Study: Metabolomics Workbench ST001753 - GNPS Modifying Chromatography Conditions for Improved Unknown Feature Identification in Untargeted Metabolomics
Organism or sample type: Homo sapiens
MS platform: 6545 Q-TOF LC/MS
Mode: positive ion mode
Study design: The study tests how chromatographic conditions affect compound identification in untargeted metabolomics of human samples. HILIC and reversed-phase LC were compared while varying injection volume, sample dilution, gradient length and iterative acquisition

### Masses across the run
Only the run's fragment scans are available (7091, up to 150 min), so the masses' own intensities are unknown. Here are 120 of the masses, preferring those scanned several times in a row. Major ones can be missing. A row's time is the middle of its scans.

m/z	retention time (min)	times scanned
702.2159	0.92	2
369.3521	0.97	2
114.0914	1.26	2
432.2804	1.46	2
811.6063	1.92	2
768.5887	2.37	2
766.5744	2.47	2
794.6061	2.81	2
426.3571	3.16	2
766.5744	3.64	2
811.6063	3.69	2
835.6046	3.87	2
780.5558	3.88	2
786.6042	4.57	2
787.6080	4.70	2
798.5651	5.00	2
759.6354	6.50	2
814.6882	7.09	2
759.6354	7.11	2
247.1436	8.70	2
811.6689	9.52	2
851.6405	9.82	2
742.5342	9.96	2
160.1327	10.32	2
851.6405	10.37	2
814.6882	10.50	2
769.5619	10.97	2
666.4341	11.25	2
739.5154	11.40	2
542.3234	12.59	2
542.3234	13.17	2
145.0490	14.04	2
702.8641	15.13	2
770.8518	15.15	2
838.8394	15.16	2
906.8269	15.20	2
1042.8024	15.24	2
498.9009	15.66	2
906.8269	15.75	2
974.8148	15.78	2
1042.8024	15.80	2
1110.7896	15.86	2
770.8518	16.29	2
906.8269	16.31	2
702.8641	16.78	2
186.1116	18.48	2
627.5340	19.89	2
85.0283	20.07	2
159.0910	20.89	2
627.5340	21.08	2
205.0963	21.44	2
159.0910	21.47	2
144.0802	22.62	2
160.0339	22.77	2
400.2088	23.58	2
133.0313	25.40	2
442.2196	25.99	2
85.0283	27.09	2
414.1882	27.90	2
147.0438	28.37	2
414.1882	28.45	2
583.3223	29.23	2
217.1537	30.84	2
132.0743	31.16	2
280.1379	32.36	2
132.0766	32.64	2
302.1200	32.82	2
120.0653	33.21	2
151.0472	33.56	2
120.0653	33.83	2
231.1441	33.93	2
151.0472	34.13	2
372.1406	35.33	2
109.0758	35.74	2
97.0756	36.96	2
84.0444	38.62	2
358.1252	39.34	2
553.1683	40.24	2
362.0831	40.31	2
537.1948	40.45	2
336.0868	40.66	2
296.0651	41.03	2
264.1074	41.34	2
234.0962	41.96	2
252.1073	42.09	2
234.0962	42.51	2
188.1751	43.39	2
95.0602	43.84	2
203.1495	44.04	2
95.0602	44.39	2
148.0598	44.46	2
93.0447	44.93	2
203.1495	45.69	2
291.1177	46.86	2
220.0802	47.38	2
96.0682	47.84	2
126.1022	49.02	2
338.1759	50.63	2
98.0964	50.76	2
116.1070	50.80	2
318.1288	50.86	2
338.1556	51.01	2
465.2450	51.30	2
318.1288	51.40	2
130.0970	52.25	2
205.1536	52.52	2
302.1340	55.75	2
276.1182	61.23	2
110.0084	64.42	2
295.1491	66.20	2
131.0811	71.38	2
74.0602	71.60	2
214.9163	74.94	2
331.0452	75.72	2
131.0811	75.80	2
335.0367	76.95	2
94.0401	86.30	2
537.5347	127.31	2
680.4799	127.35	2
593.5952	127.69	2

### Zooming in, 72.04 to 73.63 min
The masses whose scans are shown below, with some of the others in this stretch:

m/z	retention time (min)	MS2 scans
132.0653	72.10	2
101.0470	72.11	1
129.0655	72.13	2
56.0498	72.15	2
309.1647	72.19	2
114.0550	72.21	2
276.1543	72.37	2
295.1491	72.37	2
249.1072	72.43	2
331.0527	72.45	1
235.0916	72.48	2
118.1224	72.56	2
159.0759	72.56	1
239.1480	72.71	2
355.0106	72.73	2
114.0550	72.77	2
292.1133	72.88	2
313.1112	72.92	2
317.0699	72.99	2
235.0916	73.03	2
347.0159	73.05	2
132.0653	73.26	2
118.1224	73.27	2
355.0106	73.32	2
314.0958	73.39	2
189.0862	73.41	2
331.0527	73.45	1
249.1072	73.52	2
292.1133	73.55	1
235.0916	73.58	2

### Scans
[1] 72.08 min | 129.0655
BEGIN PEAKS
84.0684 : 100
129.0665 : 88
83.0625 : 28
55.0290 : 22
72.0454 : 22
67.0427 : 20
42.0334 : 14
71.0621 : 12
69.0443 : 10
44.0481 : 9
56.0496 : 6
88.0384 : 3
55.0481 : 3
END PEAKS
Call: Composition C5H9N2O2+; not identified further.
Peaks:
  42.0334: C2H4N+ loss of C3H5NO2
  55.0290: C2H3N2+ loss of C3H6O2
  56.0496: C3H6N+ loss of C2H3NO2
  69.0443: C3H5N2+ loss of C2H4O2
  72.0454: C3H6NO+ loss of C2H3NO
  129.0665: C5H9N2O2+ precursor

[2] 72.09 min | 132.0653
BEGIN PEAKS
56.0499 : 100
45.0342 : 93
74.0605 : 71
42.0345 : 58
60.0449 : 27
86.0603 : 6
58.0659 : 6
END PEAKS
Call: Composition C5H10NO3+; not identified further.
Peaks:
  42.0345: C2H4N+ loss of C3H6O3
  45.0342: C2H5O+ loss of C3H5NO2
  56.0499: C3H6N+ loss of C2H4O3
  58.0659: C3H8N+ loss of C2H2O3
  60.0449: C2H6NO+ loss of C3H4O2
  74.0605: C3H8NO+ loss of C2H2O2
  86.0603: C4H8NO+ loss of CH2O2

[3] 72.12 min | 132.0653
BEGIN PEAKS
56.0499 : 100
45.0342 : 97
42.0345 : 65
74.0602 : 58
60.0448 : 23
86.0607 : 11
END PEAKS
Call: C5H10NO3+; most likely C5H9NO3 as [M+H]+. No structure assigned.
Ranked candidates for C5H9NO3 [M+H]+:
  0.06 3-(2-hydroxyethyl)-1,3-oxazolidin-5-one, O=C1CN(CCO)CO1
  0.06 2-(1,3-oxazolidin-3-yl)acetic acid, O=C(O)CN1CCOC1
  0.88 not listed
Peaks:
  42.0345: C2H4N+ loss of C3H6O3
  45.0342: C2H5O+ loss of C3H5NO2
  56.0499: C3H6N+ loss of C2H4O3
  60.0448: C2H6NO+ loss of C3H4O2
  74.0602: C3H8NO+ loss of C2H2O2
  86.0607: C4H8NO+ loss of CH2O2

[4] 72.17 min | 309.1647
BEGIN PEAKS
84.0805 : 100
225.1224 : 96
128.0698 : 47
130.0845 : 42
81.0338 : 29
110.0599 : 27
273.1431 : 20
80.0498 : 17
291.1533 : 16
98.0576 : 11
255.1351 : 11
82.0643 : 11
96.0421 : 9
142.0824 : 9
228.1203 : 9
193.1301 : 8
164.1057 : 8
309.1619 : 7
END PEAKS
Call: Level 3: C12H24N2O7 | [M+H]+ | fructosyl-lysine or isomer | NC(CCCCNCC(=O)C(O)C(O)C(O)CO)C(=O)O. (Organic acids and derivatives > Carboxylic acids and derivatives).
Peaks:
  80.0498: C5H6N+
  81.0338: C5H5O+
  82.0643: C5H8N+
  84.0805: C5H10N+
  110.0599: C6H8NO+
  128.0698: C6H10NO2+ loss of C6H15NO5
  164.1057: C10H14NO+
  225.1224: C11H17N2O3+
  255.1351: C12H19N2O4+ loss of 3 H2O
  273.1431: C12H21N2O5+ loss of 2 H2O
  291.1533: C12H23N2O6+ loss of H2O
  309.1619: C12H25N2O7+ precursor

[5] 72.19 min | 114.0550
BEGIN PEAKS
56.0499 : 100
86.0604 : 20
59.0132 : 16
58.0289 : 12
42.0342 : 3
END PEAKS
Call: Composition C5H8NO2+; not identified further.
Peaks:
  56.0499: C3H6N+ loss of C2H2O2
  58.0289: C2H4NO+ loss of C3H4O
  59.0132: C2H3O2+ loss of C3H5N
  86.0604: C4H8NO+ loss of CO

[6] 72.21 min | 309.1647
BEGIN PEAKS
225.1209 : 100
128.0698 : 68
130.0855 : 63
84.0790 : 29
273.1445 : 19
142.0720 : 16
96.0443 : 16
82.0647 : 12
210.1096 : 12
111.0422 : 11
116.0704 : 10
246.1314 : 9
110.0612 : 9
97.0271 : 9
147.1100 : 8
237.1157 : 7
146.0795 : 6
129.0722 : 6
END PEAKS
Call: C12H24N2O7, [M+H]+: fructosyl-lysine or an isomer (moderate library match). NC(CCCCNCC(=O)C(O)C(O)C(O)CO)C(=O)O. Compound class: Organic acids and derivatives / Carboxylic acids and derivatives.
Peaks:
  82.0647: C5H8N+
  96.0443: C5H6NO+
  97.0271: C5H5O2+
  110.0612: C6H8NO+
  128.0698: C6H10NO2+ loss of C6H15NO5
  130.0855: C6H12NO2+ loss of C6H13NO5
  273.1445: C12H21N2O5+ loss of 2 H2O

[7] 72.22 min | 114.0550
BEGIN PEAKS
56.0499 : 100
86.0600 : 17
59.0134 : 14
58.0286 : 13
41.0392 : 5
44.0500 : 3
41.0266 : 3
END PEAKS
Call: Composition C5H8NO2+; not identified further.
Peaks:
  41.0392: C3H5+ loss of C2H3NO2
  56.0499: C3H6N+ loss of C2H2O2
  58.0286: C2H4NO+ loss of C3H4O
  59.0134: C2H3O2+ loss of C3H5N
  86.0600: C4H8NO+ loss of CO

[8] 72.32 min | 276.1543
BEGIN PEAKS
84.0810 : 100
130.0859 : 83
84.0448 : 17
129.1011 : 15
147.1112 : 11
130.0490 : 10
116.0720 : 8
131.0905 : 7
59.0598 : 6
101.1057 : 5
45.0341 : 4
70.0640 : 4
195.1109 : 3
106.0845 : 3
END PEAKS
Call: Level 3: C11H21N3O5 | [M+H]+ | NC(CCCCNC(=O)CCC(N)C(=O)O)C(=O)O or isomer. Class: Organic acids and derivatives > Carboxylic acids and derivatives.
Peaks:
  70.0640: C4H8N+
  84.0448: C4H6NO+ loss of C7H16N2O4
  84.0810: C5H10N+ loss of C6H12N2O5
  129.1011: C6H13N2O+ loss of C5H9NO4
  130.0490: C5H8NO3+ loss of C6H14N2O2
  130.0859: C6H12NO2+ loss of C5H10N2O3

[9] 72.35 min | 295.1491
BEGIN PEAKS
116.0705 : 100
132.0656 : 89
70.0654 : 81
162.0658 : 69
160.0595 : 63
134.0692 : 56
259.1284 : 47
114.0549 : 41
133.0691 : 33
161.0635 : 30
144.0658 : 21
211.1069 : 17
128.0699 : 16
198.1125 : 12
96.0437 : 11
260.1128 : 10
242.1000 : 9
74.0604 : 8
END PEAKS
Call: C11H23N2O7+; most likely C11H22N2O7 as [M+H]+. No structure assigned. Likely class: Carboxylic acids and derivatives.
Peaks:
  70.0654: C4H8N+
  74.0604: C3H8NO+
  96.0437: C5H6NO+
  114.0549: C5H8NO2+ loss of C6H15NO5
  116.0705: C5H10NO2+ loss of C6H13NO5
  128.0699: C6H10NO2+ loss of C5H13NO5
  132.0656: C5H10NO3+ loss of C6H13NO4
  144.0658: C6H10NO3+ loss of C5H13NO4
  160.0595: C6H10NO4+ loss of C5H13NO3
  198.1125: C10H16NO3+
  211.1069: C10H15N2O3+
  259.1284: C11H19N2O5+ loss of 2 H2O
  260.1128: C11H18NO6+ loss of H2O + NH3

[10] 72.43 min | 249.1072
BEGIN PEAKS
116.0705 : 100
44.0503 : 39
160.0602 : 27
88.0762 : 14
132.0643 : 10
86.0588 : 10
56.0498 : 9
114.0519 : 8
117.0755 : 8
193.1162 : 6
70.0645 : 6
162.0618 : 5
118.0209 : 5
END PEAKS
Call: Tentatively 2-[2-[bis(carboxymethyl)amino]ethyl-methylamino]acetic acid, CN(CCN(CC(=O)O)CC(=O)O)CC(=O)O or a related isomer (C9H16N2O6, [M+H]+). Likely class: Carboxylic acids and derivatives.
Ranked candidates for C9H16N2O6 [M+H]+:
  0.29 2-[2-[bis(carboxymethyl)amino]ethyl-methylamino]acetic acid, CN(CCN(CC(=O)O)CC(=O)O)CC(=O)O
  0.06 CC(NCCN(CC(=O)O)CC(=O)O)C(=O)O (in silico)
  0.65 not listed
Peaks:
  44.0503: C2H6N+
  56.0498: C3H6N+ loss of C6H11NO6
  70.0645: C4H8N+ loss of C5H9NO6
  86.0588: C4H8NO+ loss of C5H9NO5
  88.0762: C4H10NO+ loss of C5H7NO5
  116.0705: C5H10NO2+ loss of C4H7NO4
  132.0643: C5H10NO3+ loss of C4H7NO3
  160.0602: C6H10NO4+ loss of C3H7NO2

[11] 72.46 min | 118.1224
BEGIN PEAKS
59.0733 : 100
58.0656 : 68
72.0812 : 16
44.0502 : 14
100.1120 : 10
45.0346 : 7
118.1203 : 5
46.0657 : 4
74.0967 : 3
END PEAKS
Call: Likely N,N-Diethylethanolamine, CCN(CC)CCO (C6H15NO, [M+H]+). Likely class: Organonitrogen compounds.
Ranked candidates for C6H15NO [M+H]+:
  0.80 N,N-Diethylethanolamine, CCN(CC)CCO
  0.20 not listed
Peaks:
  44.0502: C2H6N+ loss of C4H10O
  45.0346: C2H5O+ loss of C4H11N
  46.0657: C2H8N+ loss of C4H8O
  58.0656: C3H8N+ loss of C3H8O
  72.0812: C4H10N+ loss of C2H6O
  100.1120: C6H14N+ loss of H2O

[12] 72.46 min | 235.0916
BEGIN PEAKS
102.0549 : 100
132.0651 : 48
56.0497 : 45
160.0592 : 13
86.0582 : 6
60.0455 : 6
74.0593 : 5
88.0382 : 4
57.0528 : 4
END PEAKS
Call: [M+H]+ of C8H14N2O6; best candidate, uncertain: Ethylenediaminetriacetic acid, O=C(O)CNCCN(CC(=O)O)CC(=O)O. Likely class: Carboxylic acids and derivatives.
Ranked candidates for C8H14N2O6 [M+H]+:
  0.70 Ethylenediaminetriacetic acid, O=C(O)CNCCN(CC(=O)O)CC(=O)O
  0.30 not listed
Peaks:
  56.0497: C3H6N+ loss of C5H9NO6
  60.0455: C2H6NO+ loss of C6H9NO5
  74.0593: C3H8NO+ loss of C5H7NO5
  102.0549: C4H8NO2+ loss of C4H7NO4
  132.0651: C5H10NO3+ loss of C3H5NO3
  160.0592: C6H10NO4+ loss of C2H5NO2

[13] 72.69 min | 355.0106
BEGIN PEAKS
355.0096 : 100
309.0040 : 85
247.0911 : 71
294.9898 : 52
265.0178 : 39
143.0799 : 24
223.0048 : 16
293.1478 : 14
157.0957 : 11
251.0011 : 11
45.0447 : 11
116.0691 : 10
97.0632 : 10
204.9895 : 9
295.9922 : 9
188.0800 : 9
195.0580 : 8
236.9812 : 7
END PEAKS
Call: Precursor loses CH2O2 to 309.0040, C2H4O2 to 294.9898. No confident formula. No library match.

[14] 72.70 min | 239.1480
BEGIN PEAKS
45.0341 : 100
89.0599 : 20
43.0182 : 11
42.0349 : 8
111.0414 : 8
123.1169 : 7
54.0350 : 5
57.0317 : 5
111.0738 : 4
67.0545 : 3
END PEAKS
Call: [M+H]+ of C10H22O6; best candidate, uncertain: pentaethylene glycol, OCCOCCOCCOCCOCCO.
Ranked candidates for C10H22O6 [M+H]+:
  0.50 pentaethylene glycol, OCCOCCOCCOCCOCCO
  0.50 not listed
Peaks:
  43.0182: C2H3O+
  45.0341: C2H5O+ loss of C8H18O5
  89.0599: C4H9O2+ loss of C6H14O4
  123.1169: C9H15+

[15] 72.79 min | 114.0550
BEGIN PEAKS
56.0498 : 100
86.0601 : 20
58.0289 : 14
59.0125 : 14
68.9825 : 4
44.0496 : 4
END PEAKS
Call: C5H8NO2+; most likely C5H7NO2 as [M+H]+. No structure assigned.
Ranked candidates for C5H7NO2 [M+H]+:
  0.18 N-Methylsuccinimide, CN1C(=O)CCC1=O
  0.03 2-ethylidene-1,3-oxazolidin-4-one, CC=C1NC(=O)CO1
  0.79 not listed
Peaks:
  56.0498: C3H6N+ loss of C2H2O2
  58.0289: C2H4NO+ loss of C3H4O
  59.0125: C2H3O2+ loss of C3H5N
  86.0601: C4H8NO+ loss of CO

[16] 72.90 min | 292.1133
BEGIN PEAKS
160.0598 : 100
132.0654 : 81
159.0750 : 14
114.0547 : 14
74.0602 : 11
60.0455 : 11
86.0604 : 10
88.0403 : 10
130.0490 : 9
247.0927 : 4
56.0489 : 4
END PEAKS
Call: Tentatively NC(=O)CN(CCN(CC(=O)O)CC(=O)O)CC(=O)O or a related isomer (C10H17N3O7, [M+H]+). Likely class: Carboxylic acids and derivatives.
Ranked candidates for C10H17N3O7 [M+H]+:
  0.40 NC(=O)CN(CCN(CC(=O)O)CC(=O)O)CC(=O)O
  0.60 not listed
Peaks:
  60.0455: C2H6NO+
  74.0602: C3H8NO+
  86.0604: C4H8NO+
  88.0403: C3H6NO2+
  114.0547: C5H8NO2+ loss of C5H10N2O5
  130.0490: C5H8NO3+ loss of C5H10N2O4
  132.0654: C5H10NO3+ loss of C5H8N2O4
  160.0598: C6H10NO4+ loss of C4H8N2O3
  247.0927: C9H15N2O6+ loss of CH3NO

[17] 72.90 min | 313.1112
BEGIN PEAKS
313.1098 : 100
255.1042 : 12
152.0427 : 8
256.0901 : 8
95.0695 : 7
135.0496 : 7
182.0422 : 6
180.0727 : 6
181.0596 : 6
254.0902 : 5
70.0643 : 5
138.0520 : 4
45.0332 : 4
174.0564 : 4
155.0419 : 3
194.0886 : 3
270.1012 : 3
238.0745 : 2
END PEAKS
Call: Tentative composition C10H18N4NaO6+.
Ranked candidates for C10H18N4O6 [M+Na]+:
  0.18 Argininosuccinic acid, N=C(NCCCC(N)C(=O)O)NC(CC(=O)O)C(=O)O
  0.82 not listed
Peaks:
  45.0332: C2H5O+
  70.0643: C4H8N+
  152.0427: C4H7N3NaO2+ loss of C6H11NO4
  182.0422: C6H9NNaO4+ loss of C4H9N3O2
  194.0886: C7H13N3NaO2+ loss of C3H5NO4
  255.1042: C8H16N4NaO4+ loss of C2H2O2
  256.0901: C8H15N3NaO5+ loss of C2H3NO
  313.1098: C10H18N4NaO6+ precursor

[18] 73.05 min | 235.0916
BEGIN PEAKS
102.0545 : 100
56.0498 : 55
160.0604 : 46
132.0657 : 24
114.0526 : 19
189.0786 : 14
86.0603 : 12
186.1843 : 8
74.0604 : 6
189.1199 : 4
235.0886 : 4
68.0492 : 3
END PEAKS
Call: [M+H]+ of C8H14N2O6; best candidate, uncertain: Ethylenediaminetriacetic acid, O=C(O)CNCCN(CC(=O)O)CC(=O)O. Likely class: Carboxylic acids and derivatives.
Ranked candidates for C8H14N2O6 [M+H]+:
  0.69 Ethylenediaminetriacetic acid, O=C(O)CNCCN(CC(=O)O)CC(=O)O
  0.31 not listed
Peaks:
  56.0498: C3H6N+ loss of C5H9NO6
  74.0604: C3H8NO+ loss of C5H7NO5
  86.0603: C4H8NO+ loss of C4H7NO5
  102.0545: C4H8NO2+ loss of C4H7NO4
  132.0657: C5H10NO3+ loss of C3H5NO3
  160.0604: C6H10NO4+ loss of C2H5NO2

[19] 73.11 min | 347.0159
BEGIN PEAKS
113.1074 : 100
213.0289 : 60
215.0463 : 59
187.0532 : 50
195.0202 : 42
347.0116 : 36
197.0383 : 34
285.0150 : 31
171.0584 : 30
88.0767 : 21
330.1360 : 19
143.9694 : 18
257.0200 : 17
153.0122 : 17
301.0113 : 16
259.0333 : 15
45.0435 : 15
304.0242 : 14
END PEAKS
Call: Precursor loses CH2O2 to 301.0113. By mass alone: 113.1074 C6H13N2+, 88.0767 C4H10NO+. No confident formula. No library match.

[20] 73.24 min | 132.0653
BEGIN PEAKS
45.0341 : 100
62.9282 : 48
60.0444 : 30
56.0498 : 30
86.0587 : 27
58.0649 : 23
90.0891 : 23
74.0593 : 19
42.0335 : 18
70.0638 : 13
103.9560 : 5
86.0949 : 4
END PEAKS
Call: C5H10NO3+; most likely C5H9NO3 as [M+H]+. No structure assigned.
Ranked candidates for C5H9NO3 [M+H]+:
  0.05 3-(2-hydroxyethyl)-1,3-oxazolidin-5-one, O=C1CN(CCO)CO1
  0.05 2-(1,3-oxazolidin-3-yl)acetic acid, O=C(O)CN1CCOC1
  0.90 not listed
Peaks:
  42.0335: C2H4N+ loss of C3H6O3
  45.0341: C2H5O+ loss of C3H5NO2
  56.0498: C3H6N+ loss of C2H4O3
  58.0649: C3H8N+ loss of C2H2O3
  60.0444: C2H6NO+ loss of C3H4O2
  70.0638: C4H8N+ loss of CH2O3
  74.0593: C3H8NO+ loss of C2H2O2

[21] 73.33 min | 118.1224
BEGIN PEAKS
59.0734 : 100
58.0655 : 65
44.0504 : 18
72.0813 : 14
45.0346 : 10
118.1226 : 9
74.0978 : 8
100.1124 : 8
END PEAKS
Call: Likely N,N-Diethylethanolamine, CCN(CC)CCO (C6H15NO, [M+H]+). Likely class: Organonitrogen compounds.
Ranked candidates for C6H15NO [M+H]+:
  0.80 N,N-Diethylethanolamine, CCN(CC)CCO
  0.20 not listed
Peaks:
  44.0504: C2H6N+ loss of C4H10O
  45.0346: C2H5O+ loss of C4H11N
  58.0655: C3H8N+ loss of C3H8O
  72.0813: C4H10N+ loss of C2H6O
  100.1124: C6H14N+ loss of H2O
  118.1226: C6H16NO+ precursor

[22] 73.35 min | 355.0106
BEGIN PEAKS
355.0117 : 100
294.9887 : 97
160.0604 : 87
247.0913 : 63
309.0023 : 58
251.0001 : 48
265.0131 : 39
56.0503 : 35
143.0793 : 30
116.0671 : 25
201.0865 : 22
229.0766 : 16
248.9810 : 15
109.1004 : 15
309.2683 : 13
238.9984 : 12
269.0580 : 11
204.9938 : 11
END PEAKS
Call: Precursor loses C2H4O2 to 294.9887. By mass alone: 56.0503 C3H6N+. No confident formula. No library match.

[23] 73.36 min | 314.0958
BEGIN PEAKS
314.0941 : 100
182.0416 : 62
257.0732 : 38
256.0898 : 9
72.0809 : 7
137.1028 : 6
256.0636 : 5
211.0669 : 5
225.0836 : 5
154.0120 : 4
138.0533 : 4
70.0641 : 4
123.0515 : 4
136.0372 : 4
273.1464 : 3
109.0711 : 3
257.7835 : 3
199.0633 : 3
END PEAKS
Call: C10H17N3NaO7+; most likely C10H17N3O7 as [M+Na]+. No structure assigned. Likely class: Carboxylic acids and derivatives.
Ranked candidates for C10H17N3O7 [M+Na]+:
  0.32 NC(=O)CN(CCN(CC(=O)O)CC(=O)O)CC(=O)O
  0.04 O=C(O)CNC(=O)CNCCN(CC(=O)O)CC(=O)O (in silico)
  0.64 not listed
Peaks:
  70.0641: C4H8N+
  72.0809: C4H10N+
  136.0372: C5H7NNaO2+ loss of C5H10N2O5
  138.0533: C5H9NNaO2+ loss of C5H8N2O5
  154.0120: C4H5NNaO4+ loss of C6H12N2O3
  225.0836: C8H14N2NaO4+ loss of C2H3NO3
  256.0898: C8H15N3NaO5+ loss of C2H2O2
  257.0732: C8H14N2NaO6+ loss of C2H3NO
  314.0941: C10H17N3NaO7+ precursor

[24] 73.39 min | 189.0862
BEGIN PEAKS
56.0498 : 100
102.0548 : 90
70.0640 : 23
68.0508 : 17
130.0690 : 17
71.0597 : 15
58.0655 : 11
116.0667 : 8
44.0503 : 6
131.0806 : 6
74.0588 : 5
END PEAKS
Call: C7H13N2O4+; most likely C7H12N2O4 as [M+H]+. No structure assigned. Likely class: Carboxylic acids and derivatives.
Ranked candidates for C7H12N2O4 [M+H]+:
  0.14 2-[3-(carboxymethyl)imidazolidin-1-yl]acetic acid, O=C(O)CN1CCN(CC(=O)O)C1
  0.86 not listed
Peaks:
  44.0503: C2H6N+ loss of C5H7NO4
  56.0498: C3H6N+ loss of C4H7NO4
  58.0655: C3H8N+ loss of C4H5NO4
  70.0640: C4H8N+ loss of C3H5NO4
  71.0597: C3H7N2+ loss of C4H6O4
  74.0588: C3H8NO+ loss of C4H5NO3
  102.0548: C4H8NO2+ loss of C3H5NO2
  131.0806: C5H11N2O2+ loss of C2H2O2

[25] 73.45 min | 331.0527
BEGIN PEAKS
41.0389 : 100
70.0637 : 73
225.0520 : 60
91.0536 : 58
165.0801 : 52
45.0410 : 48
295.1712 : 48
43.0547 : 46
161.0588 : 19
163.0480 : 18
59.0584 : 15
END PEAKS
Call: By mass alone: 43.0547 C3H7+, 41.0389 C3H5+. No confident formula. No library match.

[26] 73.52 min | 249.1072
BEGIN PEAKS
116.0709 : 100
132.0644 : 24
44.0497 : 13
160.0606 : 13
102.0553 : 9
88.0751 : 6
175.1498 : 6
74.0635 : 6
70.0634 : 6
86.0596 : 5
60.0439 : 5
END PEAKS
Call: Tentatively 2-[2-[bis(carboxymethyl)amino]ethyl-methylamino]acetic acid, CN(CCN(CC(=O)O)CC(=O)O)CC(=O)O or a related isomer (C9H16N2O6, [M+H]+). Likely class: Carboxylic acids and derivatives.
Ranked candidates for C9H16N2O6 [M+H]+:
  0.30 2-[2-[bis(carboxymethyl)amino]ethyl-methylamino]acetic acid, CN(CCN(CC(=O)O)CC(=O)O)CC(=O)O
  0.06 CC(NCCN(CC(=O)O)CC(=O)O)C(=O)O (in silico)
  0.64 not listed
Peaks:
  44.0497: C2H6N+
  60.0439: C2H6NO+ loss of C7H11NO5
  86.0596: C4H8NO+ loss of C5H9NO5
  88.0751: C4H10NO+ loss of C5H7NO5
  102.0553: C4H8NO2+ loss of C5H9NO4
  116.0709: C5H10NO2+ loss of C4H7NO4
  132.0644: C5H10NO3+ loss of C4H7NO3
  160.0606: C6H10NO4+ loss of C3H7NO2

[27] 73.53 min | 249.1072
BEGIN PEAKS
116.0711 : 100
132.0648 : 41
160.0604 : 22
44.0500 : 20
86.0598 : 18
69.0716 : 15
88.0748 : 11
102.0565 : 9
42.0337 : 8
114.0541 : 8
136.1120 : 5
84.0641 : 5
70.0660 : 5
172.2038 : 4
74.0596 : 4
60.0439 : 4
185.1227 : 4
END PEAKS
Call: Tentatively 2-[2-[bis(carboxymethyl)amino]ethyl-methylamino]acetic acid, CN(CCN(CC(=O)O)CC(=O)O)CC(=O)O or a related isomer (C9H16N2O6, [M+H]+). Likely class: Carboxylic acids and derivatives.
Ranked candidates for C9H16N2O6 [M+H]+:
  0.30 2-[2-[bis(carboxymethyl)amino]ethyl-methylamino]acetic acid, CN(CCN(CC(=O)O)CC(=O)O)CC(=O)O
  0.06 CC(NCCN(CC(=O)O)CC(=O)O)C(=O)O (in silico)
  0.64 not listed
Peaks:
  42.0337: C2H4N+
  44.0500: C2H6N+
  70.0660: C4H8N+ loss of C5H9NO6
  74.0596: C3H8NO+ loss of C6H9NO5
  86.0598: C4H8NO+ loss of C5H9NO5
  88.0748: C4H10NO+ loss of C5H7NO5
  114.0541: C5H8NO2+ loss of C4H9NO4
  116.0711: C5H10NO2+ loss of C4H7NO4
  132.0648: C5H10NO3+ loss of C4H7NO3
  160.0604: C6H10NO4+ loss of C3H7NO2

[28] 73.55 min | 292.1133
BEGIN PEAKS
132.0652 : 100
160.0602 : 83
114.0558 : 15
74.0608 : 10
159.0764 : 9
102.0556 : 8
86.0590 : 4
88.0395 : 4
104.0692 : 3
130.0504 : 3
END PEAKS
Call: Tentatively NC(=O)CN(CCN(CC(=O)O)CC(=O)O)CC(=O)O or a related isomer (C10H17N3O7, [M+H]+). Likely class: Carboxylic acids and derivatives.
Ranked candidates for C10H17N3O7 [M+H]+:
  0.40 NC(=O)CN(CCN(CC(=O)O)CC(=O)O)CC(=O)O
  0.60 not listed
Peaks:
  74.0608: C3H8NO+
  86.0590: C4H8NO+
  102.0556: C4H8NO2+ loss of C6H10N2O5
  114.0558: C5H8NO2+ loss of C5H10N2O5
  132.0652: C5H10NO3+ loss of C5H8N2O4
  159.0764: C6H11N2O3+ loss of C4H7NO4
  160.0602: C6H10NO4+ loss of C4H8N2O3

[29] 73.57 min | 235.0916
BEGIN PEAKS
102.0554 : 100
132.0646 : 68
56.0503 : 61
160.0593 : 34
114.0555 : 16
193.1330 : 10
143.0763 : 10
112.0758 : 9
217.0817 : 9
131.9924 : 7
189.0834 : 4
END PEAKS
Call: [M+H]+ of C8H14N2O6; best candidate, uncertain: Ethylenediaminetriacetic acid, O=C(O)CNCCN(CC(=O)O)CC(=O)O. Likely class: Carboxylic acids and derivatives.
Ranked candidates for C8H14N2O6 [M+H]+:
  0.70 Ethylenediaminetriacetic acid, O=C(O)CNCCN(CC(=O)O)CC(=O)O
  0.30 not listed
Peaks:
  56.0503: C3H6N+ loss of C5H9NO6
  102.0554: C4H8NO2+ loss of C4H7NO4
  112.0758: C6H10NO+ loss of C2H5NO5
  114.0555: C5H8NO2+ loss of C3H7NO4
  131.9924: C3H2NO5+ loss of C5H13NO
  132.0646: C5H10NO3+ loss of C3H5NO3
  160.0593: C6H10NO4+ loss of C2H5NO2
  217.0817: C8H13N2O5+ loss of H2O

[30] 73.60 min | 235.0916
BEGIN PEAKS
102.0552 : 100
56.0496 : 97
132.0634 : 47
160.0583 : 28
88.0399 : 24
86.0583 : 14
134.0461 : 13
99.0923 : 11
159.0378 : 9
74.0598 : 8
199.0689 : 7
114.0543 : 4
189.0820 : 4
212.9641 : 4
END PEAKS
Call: [M+H]+ of C8H14N2O6; best candidate, uncertain: Ethylenediaminetriacetic acid, O=C(O)CNCCN(CC(=O)O)CC(=O)O. Likely class: Carboxylic acids and derivatives. A better scan would help confirm this.
Ranked candidates for C8H14N2O6 [M+H]+:
  0.66 Ethylenediaminetriacetic acid, O=C(O)CNCCN(CC(=O)O)CC(=O)O
  0.34 not listed
Peaks:
  56.0496: C3H6N+ loss of C5H9NO6
  74.0598: C3H8NO+ loss of C5H7NO5
  88.0399: C3H6NO2+ loss of C5H9NO4
  99.0923: C5H11N2+ loss of C3H4O6
  102.0552: C4H8NO2+ loss of C4H7NO4
  114.0543: C5H8NO2+ loss of C3H7NO4

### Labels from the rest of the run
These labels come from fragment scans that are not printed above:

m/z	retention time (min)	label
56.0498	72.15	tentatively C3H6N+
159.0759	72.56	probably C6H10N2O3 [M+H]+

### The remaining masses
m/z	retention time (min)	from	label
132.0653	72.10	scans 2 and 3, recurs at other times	probably C5H9NO3 [M+H]+ (perhaps background, or a peak's tail)
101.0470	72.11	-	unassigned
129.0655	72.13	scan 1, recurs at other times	C5H9N2O2+ (perhaps background, or a peak's tail)
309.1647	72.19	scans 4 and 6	tentatively fructosyl-lysine or an isomer, C12H24N2O7 [M+H]+
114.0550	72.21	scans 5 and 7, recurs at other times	C5H8NO2+ (perhaps background, or a peak's tail)
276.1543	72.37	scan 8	tentatively NC(CCCCNC(=O)CCC(N)C(=O)O)C(=O)O or an isomer, C11H21N3O5 [M+H]+
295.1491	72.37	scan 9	probably C11H22N2O7 [M+H]+
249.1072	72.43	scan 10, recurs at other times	tentatively 2-[2-[bis(carboxymethyl)amino]ethyl-methylamino]acetic acid or an isomer, C9H16N2O6 [M+H]+, usually a lab contaminant (perhaps background, or a peak's tail)
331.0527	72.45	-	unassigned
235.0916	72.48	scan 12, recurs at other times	tentatively Ethylenediaminetriacetic acid, C8H14N2O6 [M+H]+ (perhaps background, or a peak's tail)
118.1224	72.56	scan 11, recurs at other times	likely N,N-Diethylethanolamine, C6H15NO [M+H]+, usually a lab contaminant (perhaps background, or a peak's tail)
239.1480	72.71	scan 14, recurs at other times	tentatively pentaethylene glycol, C10H22O6 [M+H]+, usually a lab contaminant (perhaps background, or a peak's tail)
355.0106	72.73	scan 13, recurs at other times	unassigned (perhaps background, or a peak's tail)
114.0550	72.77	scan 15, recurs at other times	probably C5H7NO2 [M+H]+ (perhaps background, or a peak's tail)
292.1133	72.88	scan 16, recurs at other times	tentatively NC(=O)CN(CCN(CC(=O)O)CC(=O)O)CC(=O)O or an isomer, C10H17N3O7 [M+H]+, usually a lab contaminant (perhaps background, or a peak's tail)
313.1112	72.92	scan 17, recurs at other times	tentatively C10H18N4NaO6+ (perhaps background, or a peak's tail)
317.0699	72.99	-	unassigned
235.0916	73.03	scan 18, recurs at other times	tentatively Ethylenediaminetriacetic acid, C8H14N2O6 [M+H]+ (perhaps background, or a peak's tail)
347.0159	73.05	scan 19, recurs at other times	unassigned (perhaps background, or a peak's tail)
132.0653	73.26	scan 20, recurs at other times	probably C5H9NO3 [M+H]+ (perhaps background, or a peak's tail)
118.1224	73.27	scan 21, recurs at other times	likely N,N-Diethylethanolamine, C6H15NO [M+H]+, usually a lab contaminant (perhaps background, or a peak's tail)
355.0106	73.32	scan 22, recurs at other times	unassigned (perhaps background, or a peak's tail)
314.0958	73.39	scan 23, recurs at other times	probably C10H17N3O7 [M+Na]+ (perhaps background, or a peak's tail)
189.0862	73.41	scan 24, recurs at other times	probably C7H12N2O4 [M+H]+ (perhaps background, or a peak's tail)
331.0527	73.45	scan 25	unassigned
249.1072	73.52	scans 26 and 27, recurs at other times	tentatively 2-[2-[bis(carboxymethyl)amino]ethyl-methylamino]acetic acid or an isomer, C9H16N2O6 [M+H]+, usually a lab contaminant (perhaps background, or a peak's tail)
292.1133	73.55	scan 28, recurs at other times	tentatively NC(=O)CN(CCN(CC(=O)O)CC(=O)O)CC(=O)O or an isomer, C10H17N3O7 [M+H]+, usually a lab contaminant (perhaps background, or a peak's tail)
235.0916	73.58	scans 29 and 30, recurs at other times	tentatively Ethylenediaminetriacetic acid, C8H14N2O6 [M+H]+ (perhaps background, or a peak's tail)